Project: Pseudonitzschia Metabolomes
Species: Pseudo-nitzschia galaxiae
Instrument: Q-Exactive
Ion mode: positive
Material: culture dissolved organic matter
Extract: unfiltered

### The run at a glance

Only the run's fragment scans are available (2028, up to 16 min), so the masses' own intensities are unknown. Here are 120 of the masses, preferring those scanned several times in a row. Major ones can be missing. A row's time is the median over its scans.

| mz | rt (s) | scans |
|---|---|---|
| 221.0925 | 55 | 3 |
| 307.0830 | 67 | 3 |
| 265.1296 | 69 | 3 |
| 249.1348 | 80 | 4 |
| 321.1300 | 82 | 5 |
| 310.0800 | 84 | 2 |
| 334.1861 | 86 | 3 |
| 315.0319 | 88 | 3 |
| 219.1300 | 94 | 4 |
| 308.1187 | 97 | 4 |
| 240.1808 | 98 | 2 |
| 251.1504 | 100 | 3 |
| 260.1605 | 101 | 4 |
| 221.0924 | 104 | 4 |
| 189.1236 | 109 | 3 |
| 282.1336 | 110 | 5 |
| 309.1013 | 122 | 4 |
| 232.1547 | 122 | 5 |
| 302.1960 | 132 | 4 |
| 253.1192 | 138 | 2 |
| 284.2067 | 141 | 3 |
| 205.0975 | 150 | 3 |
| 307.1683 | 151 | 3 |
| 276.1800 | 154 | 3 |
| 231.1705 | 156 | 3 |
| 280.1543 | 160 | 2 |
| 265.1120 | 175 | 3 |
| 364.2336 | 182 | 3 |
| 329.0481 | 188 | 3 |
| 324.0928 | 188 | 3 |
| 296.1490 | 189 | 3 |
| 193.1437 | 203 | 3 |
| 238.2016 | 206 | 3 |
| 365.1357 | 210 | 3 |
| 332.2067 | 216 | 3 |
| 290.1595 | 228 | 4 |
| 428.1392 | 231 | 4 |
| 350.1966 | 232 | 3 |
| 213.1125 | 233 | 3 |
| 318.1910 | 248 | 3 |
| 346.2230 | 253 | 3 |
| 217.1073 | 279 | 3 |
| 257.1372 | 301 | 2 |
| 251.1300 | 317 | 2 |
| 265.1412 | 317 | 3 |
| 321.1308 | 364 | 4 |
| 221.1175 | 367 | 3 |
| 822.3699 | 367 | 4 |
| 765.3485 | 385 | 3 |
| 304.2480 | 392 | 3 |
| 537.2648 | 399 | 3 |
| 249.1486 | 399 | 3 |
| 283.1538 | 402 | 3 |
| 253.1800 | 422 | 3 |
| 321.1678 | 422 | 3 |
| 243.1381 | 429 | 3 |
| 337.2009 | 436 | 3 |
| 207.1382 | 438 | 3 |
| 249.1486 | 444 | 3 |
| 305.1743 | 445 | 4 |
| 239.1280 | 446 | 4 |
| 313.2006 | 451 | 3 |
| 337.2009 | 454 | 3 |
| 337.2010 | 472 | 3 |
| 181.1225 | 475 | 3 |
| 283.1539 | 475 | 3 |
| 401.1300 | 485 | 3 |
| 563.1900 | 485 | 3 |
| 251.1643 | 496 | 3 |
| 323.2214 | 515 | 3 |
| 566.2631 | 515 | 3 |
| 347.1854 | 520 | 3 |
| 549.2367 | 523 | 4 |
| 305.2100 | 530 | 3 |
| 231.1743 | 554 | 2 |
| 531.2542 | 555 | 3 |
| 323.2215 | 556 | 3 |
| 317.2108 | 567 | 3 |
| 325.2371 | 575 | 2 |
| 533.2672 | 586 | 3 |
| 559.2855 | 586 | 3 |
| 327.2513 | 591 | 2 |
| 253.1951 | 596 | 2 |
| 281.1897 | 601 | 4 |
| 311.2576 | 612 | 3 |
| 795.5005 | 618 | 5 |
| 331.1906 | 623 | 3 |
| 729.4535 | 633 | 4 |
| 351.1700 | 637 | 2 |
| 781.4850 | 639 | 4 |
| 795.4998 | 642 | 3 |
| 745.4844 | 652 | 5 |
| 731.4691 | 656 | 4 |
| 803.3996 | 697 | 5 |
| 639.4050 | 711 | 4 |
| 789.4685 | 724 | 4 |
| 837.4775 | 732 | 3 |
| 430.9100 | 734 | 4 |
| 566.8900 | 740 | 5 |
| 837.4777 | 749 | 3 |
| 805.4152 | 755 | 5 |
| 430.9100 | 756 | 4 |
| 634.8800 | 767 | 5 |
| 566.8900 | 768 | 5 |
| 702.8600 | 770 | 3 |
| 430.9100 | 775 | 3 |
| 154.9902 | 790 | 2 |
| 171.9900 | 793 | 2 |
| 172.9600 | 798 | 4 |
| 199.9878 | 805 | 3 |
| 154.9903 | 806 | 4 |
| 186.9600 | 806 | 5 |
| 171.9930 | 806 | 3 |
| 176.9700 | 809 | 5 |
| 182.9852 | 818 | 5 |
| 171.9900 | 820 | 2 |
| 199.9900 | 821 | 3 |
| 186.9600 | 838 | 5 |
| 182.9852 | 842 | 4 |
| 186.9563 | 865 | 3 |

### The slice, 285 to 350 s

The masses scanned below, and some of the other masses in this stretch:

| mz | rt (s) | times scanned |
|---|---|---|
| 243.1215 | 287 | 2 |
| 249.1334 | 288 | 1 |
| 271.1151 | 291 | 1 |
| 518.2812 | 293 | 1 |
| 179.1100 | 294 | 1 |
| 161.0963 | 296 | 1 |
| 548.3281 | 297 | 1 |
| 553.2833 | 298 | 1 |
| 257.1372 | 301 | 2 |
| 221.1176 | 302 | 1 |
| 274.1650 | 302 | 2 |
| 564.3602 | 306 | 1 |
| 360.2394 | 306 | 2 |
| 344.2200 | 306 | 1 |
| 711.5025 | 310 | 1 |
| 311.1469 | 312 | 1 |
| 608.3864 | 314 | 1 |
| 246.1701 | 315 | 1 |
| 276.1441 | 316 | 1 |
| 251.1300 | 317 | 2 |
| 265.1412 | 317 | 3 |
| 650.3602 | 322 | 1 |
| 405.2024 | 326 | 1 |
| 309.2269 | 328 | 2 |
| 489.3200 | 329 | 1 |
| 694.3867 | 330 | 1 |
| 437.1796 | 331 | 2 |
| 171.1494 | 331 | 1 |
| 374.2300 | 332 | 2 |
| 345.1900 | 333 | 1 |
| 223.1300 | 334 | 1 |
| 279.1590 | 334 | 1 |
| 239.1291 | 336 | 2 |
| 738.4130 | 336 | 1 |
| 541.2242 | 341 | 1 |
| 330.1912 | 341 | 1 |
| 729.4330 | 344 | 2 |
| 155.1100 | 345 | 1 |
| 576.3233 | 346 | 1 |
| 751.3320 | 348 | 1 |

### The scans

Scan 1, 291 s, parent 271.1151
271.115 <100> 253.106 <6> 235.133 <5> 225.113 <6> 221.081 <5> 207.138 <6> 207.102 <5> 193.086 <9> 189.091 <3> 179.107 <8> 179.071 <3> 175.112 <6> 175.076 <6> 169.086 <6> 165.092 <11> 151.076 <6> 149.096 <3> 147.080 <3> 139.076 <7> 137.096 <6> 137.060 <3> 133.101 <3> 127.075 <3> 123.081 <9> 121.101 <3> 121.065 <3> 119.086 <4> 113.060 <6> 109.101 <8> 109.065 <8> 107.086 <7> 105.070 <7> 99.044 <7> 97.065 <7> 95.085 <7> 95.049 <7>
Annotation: The ion is C11H20NaO6+. This ion alone may not settle the call. (p = 0.92).
Peak formulas, by exact mass: m/z 95.049 C6H7O+; m/z 95.085 C7H11+; m/z 97.065 C6H9O+; m/z 99.044 C5H7O2+; m/z 105.070 C8H9+; m/z 107.086 C8H11+; m/z 109.065 C7H9O+; m/z 109.101 C8H13+; m/z 113.060 C6H9O2+; m/z 119.086 C9H11+; m/z 121.065 C8H9O+; m/z 121.101 C9H13+; m/z 123.081 C8H11O+; m/z 127.075 C7H11O2+; m/z 133.101 C10H13+; m/z 137.060 C8H9O2+; m/z 137.096 C9H13O+; m/z 139.076 C8H11O2+; m/z 147.080 C10H11O+; m/z 149.096 C10H13O+; m/z 151.076 C9H11O2+; m/z 165.092 C10H13O2+; m/z 169.086 C9H13O3+; m/z 175.076 C11H11O2+; m/z 179.071 C10H11O3+; m/z 179.107 C11H15O2+; m/z 193.086 C11H13O3+; m/z 271.115 C11H20NaO6+ (precursor)

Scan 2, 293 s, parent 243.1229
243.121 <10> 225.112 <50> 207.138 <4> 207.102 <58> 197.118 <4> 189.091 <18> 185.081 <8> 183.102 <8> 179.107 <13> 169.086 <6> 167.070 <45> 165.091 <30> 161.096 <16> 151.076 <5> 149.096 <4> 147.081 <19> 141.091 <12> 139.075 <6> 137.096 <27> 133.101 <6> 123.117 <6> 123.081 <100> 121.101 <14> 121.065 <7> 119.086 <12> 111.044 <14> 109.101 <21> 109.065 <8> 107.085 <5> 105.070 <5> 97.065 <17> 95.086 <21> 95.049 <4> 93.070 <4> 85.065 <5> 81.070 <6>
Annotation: Ion C12H19O5+, likely [M+H]+ of C12H18O5; structure open. (p = 0.75).
Peak formulas, by exact mass: m/z 81.070 C6H9+; m/z 85.065 C5H9O+; m/z 93.070 C7H9+; m/z 95.049 C6H7O+; m/z 95.086 C7H11+; m/z 97.065 C6H9O+; m/z 105.070 C8H9+; m/z 107.085 C8H11+; m/z 109.065 C7H9O+; m/z 109.101 C8H13+; m/z 111.044 C6H7O2+; m/z 119.086 C9H11+; m/z 121.065 C8H9O+; m/z 121.101 C9H13+; m/z 123.081 C8H11O+; m/z 123.117 C9H15+; m/z 133.101 C10H13+; m/z 137.096 C9H13O+; m/z 139.075 C8H11O2+; m/z 141.091 C8H13O2+; m/z 147.081 C10H11O+; m/z 151.076 C9H11O2+; m/z 161.096 C11H13O+; m/z 165.091 C10H13O2+; m/z 167.070 C9H11O3+; m/z 169.086 C9H13O3+; m/z 179.107 C11H15O2+; m/z 183.102 C10H15O3+; m/z 185.081 C9H13O4+; m/z 189.091 C12H13O2+; m/z 207.102 C12H15O3+; m/z 225.112 C12H17O4+; m/z 243.121 C12H19O5+ (precursor)

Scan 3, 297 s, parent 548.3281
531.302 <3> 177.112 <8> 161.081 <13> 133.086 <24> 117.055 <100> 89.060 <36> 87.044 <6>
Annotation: [M+NH4]+ of C23H46O13, probably COC(=O)COCCOCCOCCOCCOCCOCCOCCOCCOCCOCCO. (p = 0.73). Likely class: Carboxylic acids and derivatives.
Structure candidates for C23H46O13 [M+NH4]+, most likely first: COC(=O)COCCOCCOCCOCCOCCOCCOCCOCCOCCOCCO 73%; O=C(O)CCOCCOCCOCCOCCOCCOCCOCCOCCOCCOCCO 4%; not listed 23%
Peak formulas, by exact mass: m/z 87.044 C4H7O2+; m/z 89.060 C4H9O2+; m/z 117.055 C5H9O3+; m/z 133.086 C6H13O3+; m/z 161.081 C7H13O4+; m/z 177.112 C8H17O4+

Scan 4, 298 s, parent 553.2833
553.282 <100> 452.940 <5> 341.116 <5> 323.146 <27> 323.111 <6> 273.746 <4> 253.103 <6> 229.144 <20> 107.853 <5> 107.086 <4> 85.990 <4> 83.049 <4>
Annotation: Elutes with scan 3, and together they fit one molecule, C23H46O13, as [M+NH4]+ there and [M+Na]+ here. The ion is then C23H46NaO13+.

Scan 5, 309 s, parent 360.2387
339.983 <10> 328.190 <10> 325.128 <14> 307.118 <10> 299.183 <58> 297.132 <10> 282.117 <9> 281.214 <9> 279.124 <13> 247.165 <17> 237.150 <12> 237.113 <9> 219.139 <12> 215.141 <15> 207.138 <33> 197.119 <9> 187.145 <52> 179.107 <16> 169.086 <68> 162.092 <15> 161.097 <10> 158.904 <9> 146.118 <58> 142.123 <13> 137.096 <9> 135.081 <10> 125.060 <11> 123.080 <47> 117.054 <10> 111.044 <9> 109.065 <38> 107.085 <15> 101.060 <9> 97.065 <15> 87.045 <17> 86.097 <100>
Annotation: Ion formula probably C18H34NO6+. A better scan would help confirm this. (p = 0.85).
Peak formulas, by exact mass: m/z 87.045 C4H7O2+; m/z 97.065 C6H9O+; m/z 101.060 C5H9O2+; m/z 107.085 C8H11+; m/z 109.065 C7H9O+; m/z 111.044 C6H7O2+; m/z 117.054 C5H9O3+; m/z 123.080 C8H11O+; m/z 125.060 C7H9O2+; m/z 135.081 C9H11O+; m/z 137.096 C9H13O+; m/z 161.097 C11H13O+; m/z 162.092 C10H12NO+; m/z 169.086 C9H13O3+; m/z 179.107 C11H15O2+

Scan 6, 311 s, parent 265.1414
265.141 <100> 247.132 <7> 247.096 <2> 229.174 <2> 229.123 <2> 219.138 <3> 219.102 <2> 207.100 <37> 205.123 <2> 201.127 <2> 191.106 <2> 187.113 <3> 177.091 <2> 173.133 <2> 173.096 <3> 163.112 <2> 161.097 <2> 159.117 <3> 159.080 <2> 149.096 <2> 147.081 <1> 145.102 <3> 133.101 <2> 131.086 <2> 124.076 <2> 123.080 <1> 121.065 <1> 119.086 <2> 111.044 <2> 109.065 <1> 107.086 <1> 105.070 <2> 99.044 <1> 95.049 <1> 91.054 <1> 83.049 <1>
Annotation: Ion C13H22NaO4+, likely [M+Na]+ of C13H22O4; structure open. (p = 0.82).
Peak formulas, by exact mass: m/z 105.070 C8H9+; m/z 111.044 C6H7O2+; m/z 119.086 C9H11+; m/z 121.065 C8H9O+; m/z 131.086 C10H11+; m/z 133.101 C10H13+; m/z 145.102 C11H13+; m/z 149.096 C10H13O+; m/z 159.080 C11H11O+; m/z 159.117 C12H15+; m/z 161.097 C11H13O+; m/z 163.112 C11H15O+; m/z 173.096 C12H13O+; m/z 173.133 C13H17+; m/z 177.091 C11H13O2+; m/z 187.113 C13H15O+; m/z 191.106 C12H15O2+; m/z 205.123 C13H17O2+; m/z 207.100 C10H16NaO3+; m/z 265.141 C13H22NaO4+ (precursor)

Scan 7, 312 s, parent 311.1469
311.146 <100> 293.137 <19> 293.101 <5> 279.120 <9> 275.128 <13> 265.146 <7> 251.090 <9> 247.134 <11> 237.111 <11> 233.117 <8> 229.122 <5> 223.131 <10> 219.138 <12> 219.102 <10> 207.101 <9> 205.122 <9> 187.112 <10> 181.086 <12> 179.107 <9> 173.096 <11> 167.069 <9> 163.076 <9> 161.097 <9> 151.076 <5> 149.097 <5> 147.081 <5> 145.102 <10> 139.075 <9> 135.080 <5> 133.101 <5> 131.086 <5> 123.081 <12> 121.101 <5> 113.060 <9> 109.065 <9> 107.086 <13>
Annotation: Ion formula probably C14H24NaO6+. (p = 0.82).
Peak formulas, by exact mass: m/z 107.086 C8H11+; m/z 109.065 C7H9O+; m/z 113.060 C6H9O2+; m/z 121.101 C9H13+; m/z 123.081 C8H11O+; m/z 131.086 C10H11+; m/z 133.101 C10H13+; m/z 135.080 C9H11O+; m/z 139.075 C8H11O2+; m/z 145.102 C11H13+; m/z 147.081 C10H11O+; m/z 149.097 C10H13O+; m/z 151.076 C9H11O2+; m/z 161.097 C11H13O+; m/z 163.076 C10H11O2+; m/z 173.096 C12H13O+; m/z 179.107 C11H15O2+; m/z 181.086 C10H13O3+; m/z 187.112 C13H15O+; m/z 205.122 C13H17O2+; m/z 219.102 C13H15O3+; m/z 219.138 C14H19O2+; m/z 223.131 C11H20NaO3+; m/z 233.117 C14H17O3+; m/z 251.090 C11H16NaO5+; m/z 293.137 C14H22NaO5+; m/z 311.146 C14H24NaO6+ (precursor)

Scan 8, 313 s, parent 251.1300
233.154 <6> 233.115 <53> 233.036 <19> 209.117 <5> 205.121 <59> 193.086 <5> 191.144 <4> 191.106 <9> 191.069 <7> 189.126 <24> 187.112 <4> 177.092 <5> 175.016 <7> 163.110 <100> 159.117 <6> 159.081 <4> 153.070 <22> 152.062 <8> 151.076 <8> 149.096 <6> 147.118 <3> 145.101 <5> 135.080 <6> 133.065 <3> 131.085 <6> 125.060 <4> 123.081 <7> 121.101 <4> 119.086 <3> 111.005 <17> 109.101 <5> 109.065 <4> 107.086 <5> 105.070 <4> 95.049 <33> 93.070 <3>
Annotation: Low-mass fragments fit 159.117 C12H15+, 151.076 C9H11O2+, 145.101 C11H13+, 131.085 C10H11+, 107.086 C8H11+.

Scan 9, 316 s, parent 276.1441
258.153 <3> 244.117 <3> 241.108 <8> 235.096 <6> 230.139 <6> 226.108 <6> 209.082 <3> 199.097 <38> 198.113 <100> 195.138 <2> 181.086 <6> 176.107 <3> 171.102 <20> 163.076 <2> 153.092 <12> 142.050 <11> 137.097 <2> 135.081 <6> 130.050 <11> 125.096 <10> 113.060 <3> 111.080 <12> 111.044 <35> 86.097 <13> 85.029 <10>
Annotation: Ion C12H22NO6+, likely [M+H]+ of C12H21NO6; structure open. (p = 0.90). Likely class: Carboxylic acids and derivatives. A better scan would help confirm this.
Peak formulas, by exact mass: m/z 85.029 C4H5O2+; m/z 86.097 C5H12N+; m/z 111.044 C6H7O2+; m/z 111.080 C7H11O+; m/z 125.096 C8H13O+; m/z 130.050 C5H8NO3+; m/z 135.081 C9H11O+; m/z 142.050 C6H8NO3+; m/z 153.092 C9H13O2+; m/z 171.102 C9H15O3+; m/z 181.086 C10H13O3+; m/z 198.113 C10H16NO3+; m/z 199.097 C10H15O4+; m/z 226.108 C11H16NO4+; m/z 230.139 C11H20NO4+; m/z 241.108 C12H17O5+

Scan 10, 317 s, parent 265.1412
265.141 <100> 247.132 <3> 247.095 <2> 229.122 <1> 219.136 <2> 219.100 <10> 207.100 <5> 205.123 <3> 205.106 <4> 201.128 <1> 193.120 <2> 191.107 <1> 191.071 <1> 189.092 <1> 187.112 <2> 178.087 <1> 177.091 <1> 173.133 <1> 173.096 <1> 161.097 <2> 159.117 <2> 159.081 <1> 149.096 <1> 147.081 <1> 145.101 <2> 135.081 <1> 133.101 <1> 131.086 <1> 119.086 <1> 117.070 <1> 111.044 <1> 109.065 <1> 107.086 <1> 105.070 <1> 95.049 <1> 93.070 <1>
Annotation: Ion C13H22NaO4+, likely [M+Na]+ of C13H22O4; structure open. (p = 0.80).
Peak formulas, by exact mass: m/z 93.070 C7H9+; m/z 95.049 C6H7O+; m/z 105.070 C8H9+; m/z 107.086 C8H11+; m/z 109.065 C7H9O+; m/z 111.044 C6H7O2+; m/z 117.070 C9H9+; m/z 119.086 C9H11+; m/z 131.086 C10H11+; m/z 133.101 C10H13+; m/z 135.081 C9H11O+; m/z 145.101 C11H13+; m/z 147.081 C10H11O+; m/z 149.096 C10H13O+; m/z 159.081 C11H11O+; m/z 159.117 C12H15+; m/z 161.097 C11H13O+; m/z 173.096 C12H13O+; m/z 173.133 C13H17+; m/z 177.091 C11H13O2+; m/z 187.112 C13H15O+; m/z 191.107 C12H15O2+; m/z 193.120 C10H18NaO2+; m/z 205.123 C13H17O2+; m/z 207.100 C10H16NaO3+; m/z 219.100 C11H16NaO3+; m/z 219.136 C12H20NaO2+; m/z 265.141 C13H22NaO4+ (precursor)

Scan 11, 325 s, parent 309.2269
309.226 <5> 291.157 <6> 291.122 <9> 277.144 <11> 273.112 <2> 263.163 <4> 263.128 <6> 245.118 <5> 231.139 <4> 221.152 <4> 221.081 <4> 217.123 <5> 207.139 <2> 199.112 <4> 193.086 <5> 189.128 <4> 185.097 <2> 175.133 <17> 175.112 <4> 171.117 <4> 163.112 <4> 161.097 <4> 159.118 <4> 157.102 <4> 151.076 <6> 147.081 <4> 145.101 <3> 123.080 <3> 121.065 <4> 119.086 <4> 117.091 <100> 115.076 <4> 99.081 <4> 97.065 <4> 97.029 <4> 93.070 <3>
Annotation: Ion formula probably C15H33O6+. A better scan would help confirm this. (p = 0.70).
Structure candidates for C15H32O6 [M+H]+, most likely first: PPG (5), CC(O)COC(C)COC(C)COC(C)COC(C)CO 13%; CC(O)COC(C)COCC(C)OCC(C)OCC(C)O 4%; not listed 83%
Peak formulas, by exact mass: m/z 97.029 C5H5O2+; m/z 115.076 C6H11O2+; m/z 117.091 C6H13O2+; m/z 147.081 C10H11O+; m/z 151.076 C9H11O2+; m/z 161.097 C11H13O+; m/z 163.112 C11H15O+; m/z 175.133 C9H19O3+; m/z 309.226 C15H33O6+ (precursor)

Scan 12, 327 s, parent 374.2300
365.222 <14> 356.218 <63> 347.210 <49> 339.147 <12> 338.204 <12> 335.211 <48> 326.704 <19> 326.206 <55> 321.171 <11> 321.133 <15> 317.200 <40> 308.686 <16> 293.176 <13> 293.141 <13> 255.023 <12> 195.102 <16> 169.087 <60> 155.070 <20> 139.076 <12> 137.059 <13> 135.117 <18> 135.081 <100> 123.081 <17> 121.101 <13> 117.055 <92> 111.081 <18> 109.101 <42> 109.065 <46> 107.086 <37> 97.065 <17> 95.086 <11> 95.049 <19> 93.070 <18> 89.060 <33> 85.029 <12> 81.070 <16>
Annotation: Formula candidates: C17H32N3O6+ 0.29. Low-mass fragments fit 169.087 C9H13O3+, 135.117 C10H15+, 135.081 C9H11O+, 123.081 C8H11O+, 121.101 C9H13+, 117.055 C5H9O3+, 111.081 C7H11O+, 109.101 C8H13+, 109.065 C7H9O+, 107.086 C8H11+, 97.065 C6H9O+, 95.086 C7H11+, 95.049 C6H7O+, 93.070 C7H9+, 89.060 C4H9O2+, 85.029 C4H5O2+, 81.070 C6H9+. Commonly read as 89.060 (polyethylene glycol unit), though other structures fit.

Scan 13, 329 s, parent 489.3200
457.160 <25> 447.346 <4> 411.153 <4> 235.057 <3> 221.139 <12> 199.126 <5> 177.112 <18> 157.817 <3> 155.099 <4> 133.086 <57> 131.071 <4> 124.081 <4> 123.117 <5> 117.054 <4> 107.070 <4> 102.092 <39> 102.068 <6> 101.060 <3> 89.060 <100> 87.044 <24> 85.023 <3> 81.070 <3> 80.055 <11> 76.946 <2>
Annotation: Low-mass fragments fit 133.086 C6H13O3+, 123.117 C9H15+, 102.092 C5H12NO+, 89.060 C4H9O2+, 87.044 C4H7O2+. Commonly read as 133.086 (polyethylene glycol unit), 89.060 (polyethylene glycol unit), though other structures fit.

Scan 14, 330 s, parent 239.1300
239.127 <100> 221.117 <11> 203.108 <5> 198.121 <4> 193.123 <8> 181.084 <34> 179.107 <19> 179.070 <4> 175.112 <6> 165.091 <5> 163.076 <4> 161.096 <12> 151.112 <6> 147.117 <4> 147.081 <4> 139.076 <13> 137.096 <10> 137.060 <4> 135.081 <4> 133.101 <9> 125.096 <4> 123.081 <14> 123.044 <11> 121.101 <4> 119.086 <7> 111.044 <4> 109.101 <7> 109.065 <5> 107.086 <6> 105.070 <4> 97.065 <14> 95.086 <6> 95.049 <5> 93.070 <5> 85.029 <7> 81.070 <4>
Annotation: The ion is C13H19O4+. (p = 0.91).
Peak formulas, by exact mass: m/z 81.070 C6H9+; m/z 85.029 C4H5O2+; m/z 93.070 C7H9+; m/z 95.049 C6H7O+; m/z 95.086 C7H11+; m/z 97.065 C6H9O+; m/z 105.070 C8H9+; m/z 107.086 C8H11+; m/z 109.065 C7H9O+; m/z 109.101 C8H13+; m/z 111.044 C6H7O2+; m/z 119.086 C9H11+; m/z 121.101 C9H13+; m/z 123.044 C7H7O2+; m/z 123.081 C8H11O+; m/z 125.096 C8H13O+; m/z 133.101 C10H13+; m/z 135.081 C9H11O+; m/z 137.060 C8H9O2+; m/z 137.096 C9H13O+; m/z 139.076 C8H11O2+; m/z 147.081 C10H11O+; m/z 147.117 C11H15+; m/z 151.112 C10H15O+; m/z 161.096 C11H13O+; m/z 163.076 C10H11O2+; m/z 165.091 C10H13O2+; m/z 175.112 C12H15O+; m/z 179.070 C10H11O3+; m/z 179.107 C11H15O2+; m/z 193.123 C12H17O2+; m/z 203.108 C13H15O2+; m/z 221.117 C13H17O3+; m/z 239.127 C13H19O4+ (precursor)

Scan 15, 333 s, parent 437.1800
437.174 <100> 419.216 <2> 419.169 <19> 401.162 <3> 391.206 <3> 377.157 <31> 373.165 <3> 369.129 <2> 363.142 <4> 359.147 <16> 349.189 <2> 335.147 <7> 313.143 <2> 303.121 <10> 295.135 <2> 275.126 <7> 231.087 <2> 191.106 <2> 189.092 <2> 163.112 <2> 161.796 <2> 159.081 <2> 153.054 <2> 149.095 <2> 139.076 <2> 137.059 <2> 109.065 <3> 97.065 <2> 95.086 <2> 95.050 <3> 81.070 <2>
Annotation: Losses from the precursor: H2O to 419.169. Low-mass fragments fit 163.112 C11H15O+, 109.065 C7H9O+, 97.065 C6H9O+, 95.086 C7H11+, 95.050 C6H7O+, 81.070 C6H9+.

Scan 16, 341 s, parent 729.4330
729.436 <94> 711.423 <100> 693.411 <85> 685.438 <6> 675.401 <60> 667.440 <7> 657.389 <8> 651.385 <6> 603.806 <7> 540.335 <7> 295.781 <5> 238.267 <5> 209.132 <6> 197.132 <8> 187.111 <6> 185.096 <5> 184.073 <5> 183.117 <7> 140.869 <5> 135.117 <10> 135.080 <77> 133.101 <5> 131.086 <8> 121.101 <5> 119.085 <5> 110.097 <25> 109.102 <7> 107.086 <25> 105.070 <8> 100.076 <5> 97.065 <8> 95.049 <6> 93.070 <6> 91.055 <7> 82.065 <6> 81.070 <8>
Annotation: Ion C40H61N2O10+, likely [M+H]+ of C40H60N2O10; structure open. (p = 0.74).
Peak formulas, by exact mass: m/z 81.070 C6H9+; m/z 82.065 C5H8N+; m/z 91.055 C7H7+; m/z 93.070 C7H9+; m/z 95.049 C6H7O+; m/z 97.065 C6H9O+; m/z 100.076 C5H10NO+; m/z 105.070 C8H9+; m/z 107.086 C8H11+; m/z 109.102 C8H13+; m/z 110.097 C7H12N+; m/z 119.085 C9H11+; m/z 121.101 C9H13+; m/z 131.086 C10H11+; m/z 133.101 C10H13+; m/z 135.080 C9H11O+; m/z 135.117 C10H15+; m/z 183.117 C14H15+; m/z 185.096 C13H13O+; m/z 187.111 C13H15O+; m/z 209.132 C16H17+; m/z 651.385 C34H55N2O10+; m/z 657.389 C40H53N2O6+; m/z 675.401 C40H55N2O7+; m/z 693.411 C40H57N2O8+; m/z 711.423 C40H59N2O9+; m/z 729.436 C40H61N2O10+ (precursor)

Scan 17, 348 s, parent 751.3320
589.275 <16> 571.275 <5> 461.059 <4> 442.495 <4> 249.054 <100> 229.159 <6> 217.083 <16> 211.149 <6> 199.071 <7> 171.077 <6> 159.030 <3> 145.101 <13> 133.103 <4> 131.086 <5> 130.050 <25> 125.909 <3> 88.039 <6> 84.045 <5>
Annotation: Low-mass fragments fit 171.077 C7H11N2O3+, 145.101 C11H13+, 130.050 C5H8NO3+, 88.039 C3H6NO2+.

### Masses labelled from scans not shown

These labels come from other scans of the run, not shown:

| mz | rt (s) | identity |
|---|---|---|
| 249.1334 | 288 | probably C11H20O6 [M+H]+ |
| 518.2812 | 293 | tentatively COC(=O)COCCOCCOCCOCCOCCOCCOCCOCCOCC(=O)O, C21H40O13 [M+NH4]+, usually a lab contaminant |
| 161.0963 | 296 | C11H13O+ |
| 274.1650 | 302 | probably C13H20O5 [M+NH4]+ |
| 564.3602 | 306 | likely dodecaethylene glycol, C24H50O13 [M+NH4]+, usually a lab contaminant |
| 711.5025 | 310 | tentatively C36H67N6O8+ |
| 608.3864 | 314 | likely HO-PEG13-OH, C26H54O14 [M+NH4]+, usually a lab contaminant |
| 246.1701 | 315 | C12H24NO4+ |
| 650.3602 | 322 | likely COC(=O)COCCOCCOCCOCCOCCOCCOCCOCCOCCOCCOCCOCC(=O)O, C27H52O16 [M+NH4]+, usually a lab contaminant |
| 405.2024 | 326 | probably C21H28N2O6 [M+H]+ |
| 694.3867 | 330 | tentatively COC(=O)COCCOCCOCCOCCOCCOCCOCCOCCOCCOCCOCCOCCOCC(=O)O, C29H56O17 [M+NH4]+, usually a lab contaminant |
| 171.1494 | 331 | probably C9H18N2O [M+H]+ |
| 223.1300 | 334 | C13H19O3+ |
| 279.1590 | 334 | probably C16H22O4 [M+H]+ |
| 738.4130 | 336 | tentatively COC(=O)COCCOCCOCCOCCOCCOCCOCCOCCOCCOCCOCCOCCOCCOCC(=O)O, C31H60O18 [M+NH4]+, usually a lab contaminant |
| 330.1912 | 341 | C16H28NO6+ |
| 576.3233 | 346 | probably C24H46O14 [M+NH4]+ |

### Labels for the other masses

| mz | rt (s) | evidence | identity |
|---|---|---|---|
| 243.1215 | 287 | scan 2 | probably C12H18O5 [M+H]+ |
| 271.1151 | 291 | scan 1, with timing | probably [M+Na]+ of the molecule that gives 249.1334 (C11H20O6) |
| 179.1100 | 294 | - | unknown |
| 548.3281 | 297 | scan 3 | likely COC(=O)COCCOCCOCCOCCOCCOCCOCCOCCOCCOCCO, C23H46O13 [M+NH4]+, usually a lab contaminant |
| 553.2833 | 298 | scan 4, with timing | probably [M+Na]+ of the molecule that gives 548.3281 (likely COC(=O)COCCOCCOCCOCCOCCOCCOCCOCCOCCOCCO), usually a lab contaminant |
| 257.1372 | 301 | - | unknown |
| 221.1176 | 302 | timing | probably [M+H-2H2O]+ of the molecule that gives 274.1650 (C13H20O5) |
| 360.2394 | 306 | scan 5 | tentatively C18H34NO6+ |
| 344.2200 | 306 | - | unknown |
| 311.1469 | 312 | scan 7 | tentatively C14H24NaO6+ |
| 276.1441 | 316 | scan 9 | probably C12H21NO6 [M+H]+ |
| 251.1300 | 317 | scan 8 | unknown |
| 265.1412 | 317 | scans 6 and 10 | probably C13H22O4 [M+Na]+ |
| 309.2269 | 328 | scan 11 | tentatively C15H33O6+ |
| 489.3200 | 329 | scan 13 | unknown |
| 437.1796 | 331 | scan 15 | unknown |
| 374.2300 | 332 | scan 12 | unknown |
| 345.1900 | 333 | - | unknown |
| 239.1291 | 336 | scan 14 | C13H19O4+ |
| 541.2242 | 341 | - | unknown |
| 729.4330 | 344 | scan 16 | probably C40H60N2O10 [M+H]+ |
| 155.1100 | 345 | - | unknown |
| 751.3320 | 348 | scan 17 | unknown |

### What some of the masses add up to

- At 288 s, 2 masses probably come from one molecule, C11H20O6: 249.1334 [M+H]+ and 271.1151 [M+Na]+.
- At 297 s, 2 masses probably come from one molecule, likely COC(=O)COCCOCCOCCOCCOCCOCCOCCOCCOCCOCCO (C23H46O13), usually a lab contaminant: 548.3281 [M+NH4]+ and 553.2833 [M+Na]+.
- At 302 s, 2 masses probably come from one molecule, C13H20O5: 274.1650 [M+NH4]+ and 221.1176 [M+H-2H2O]+.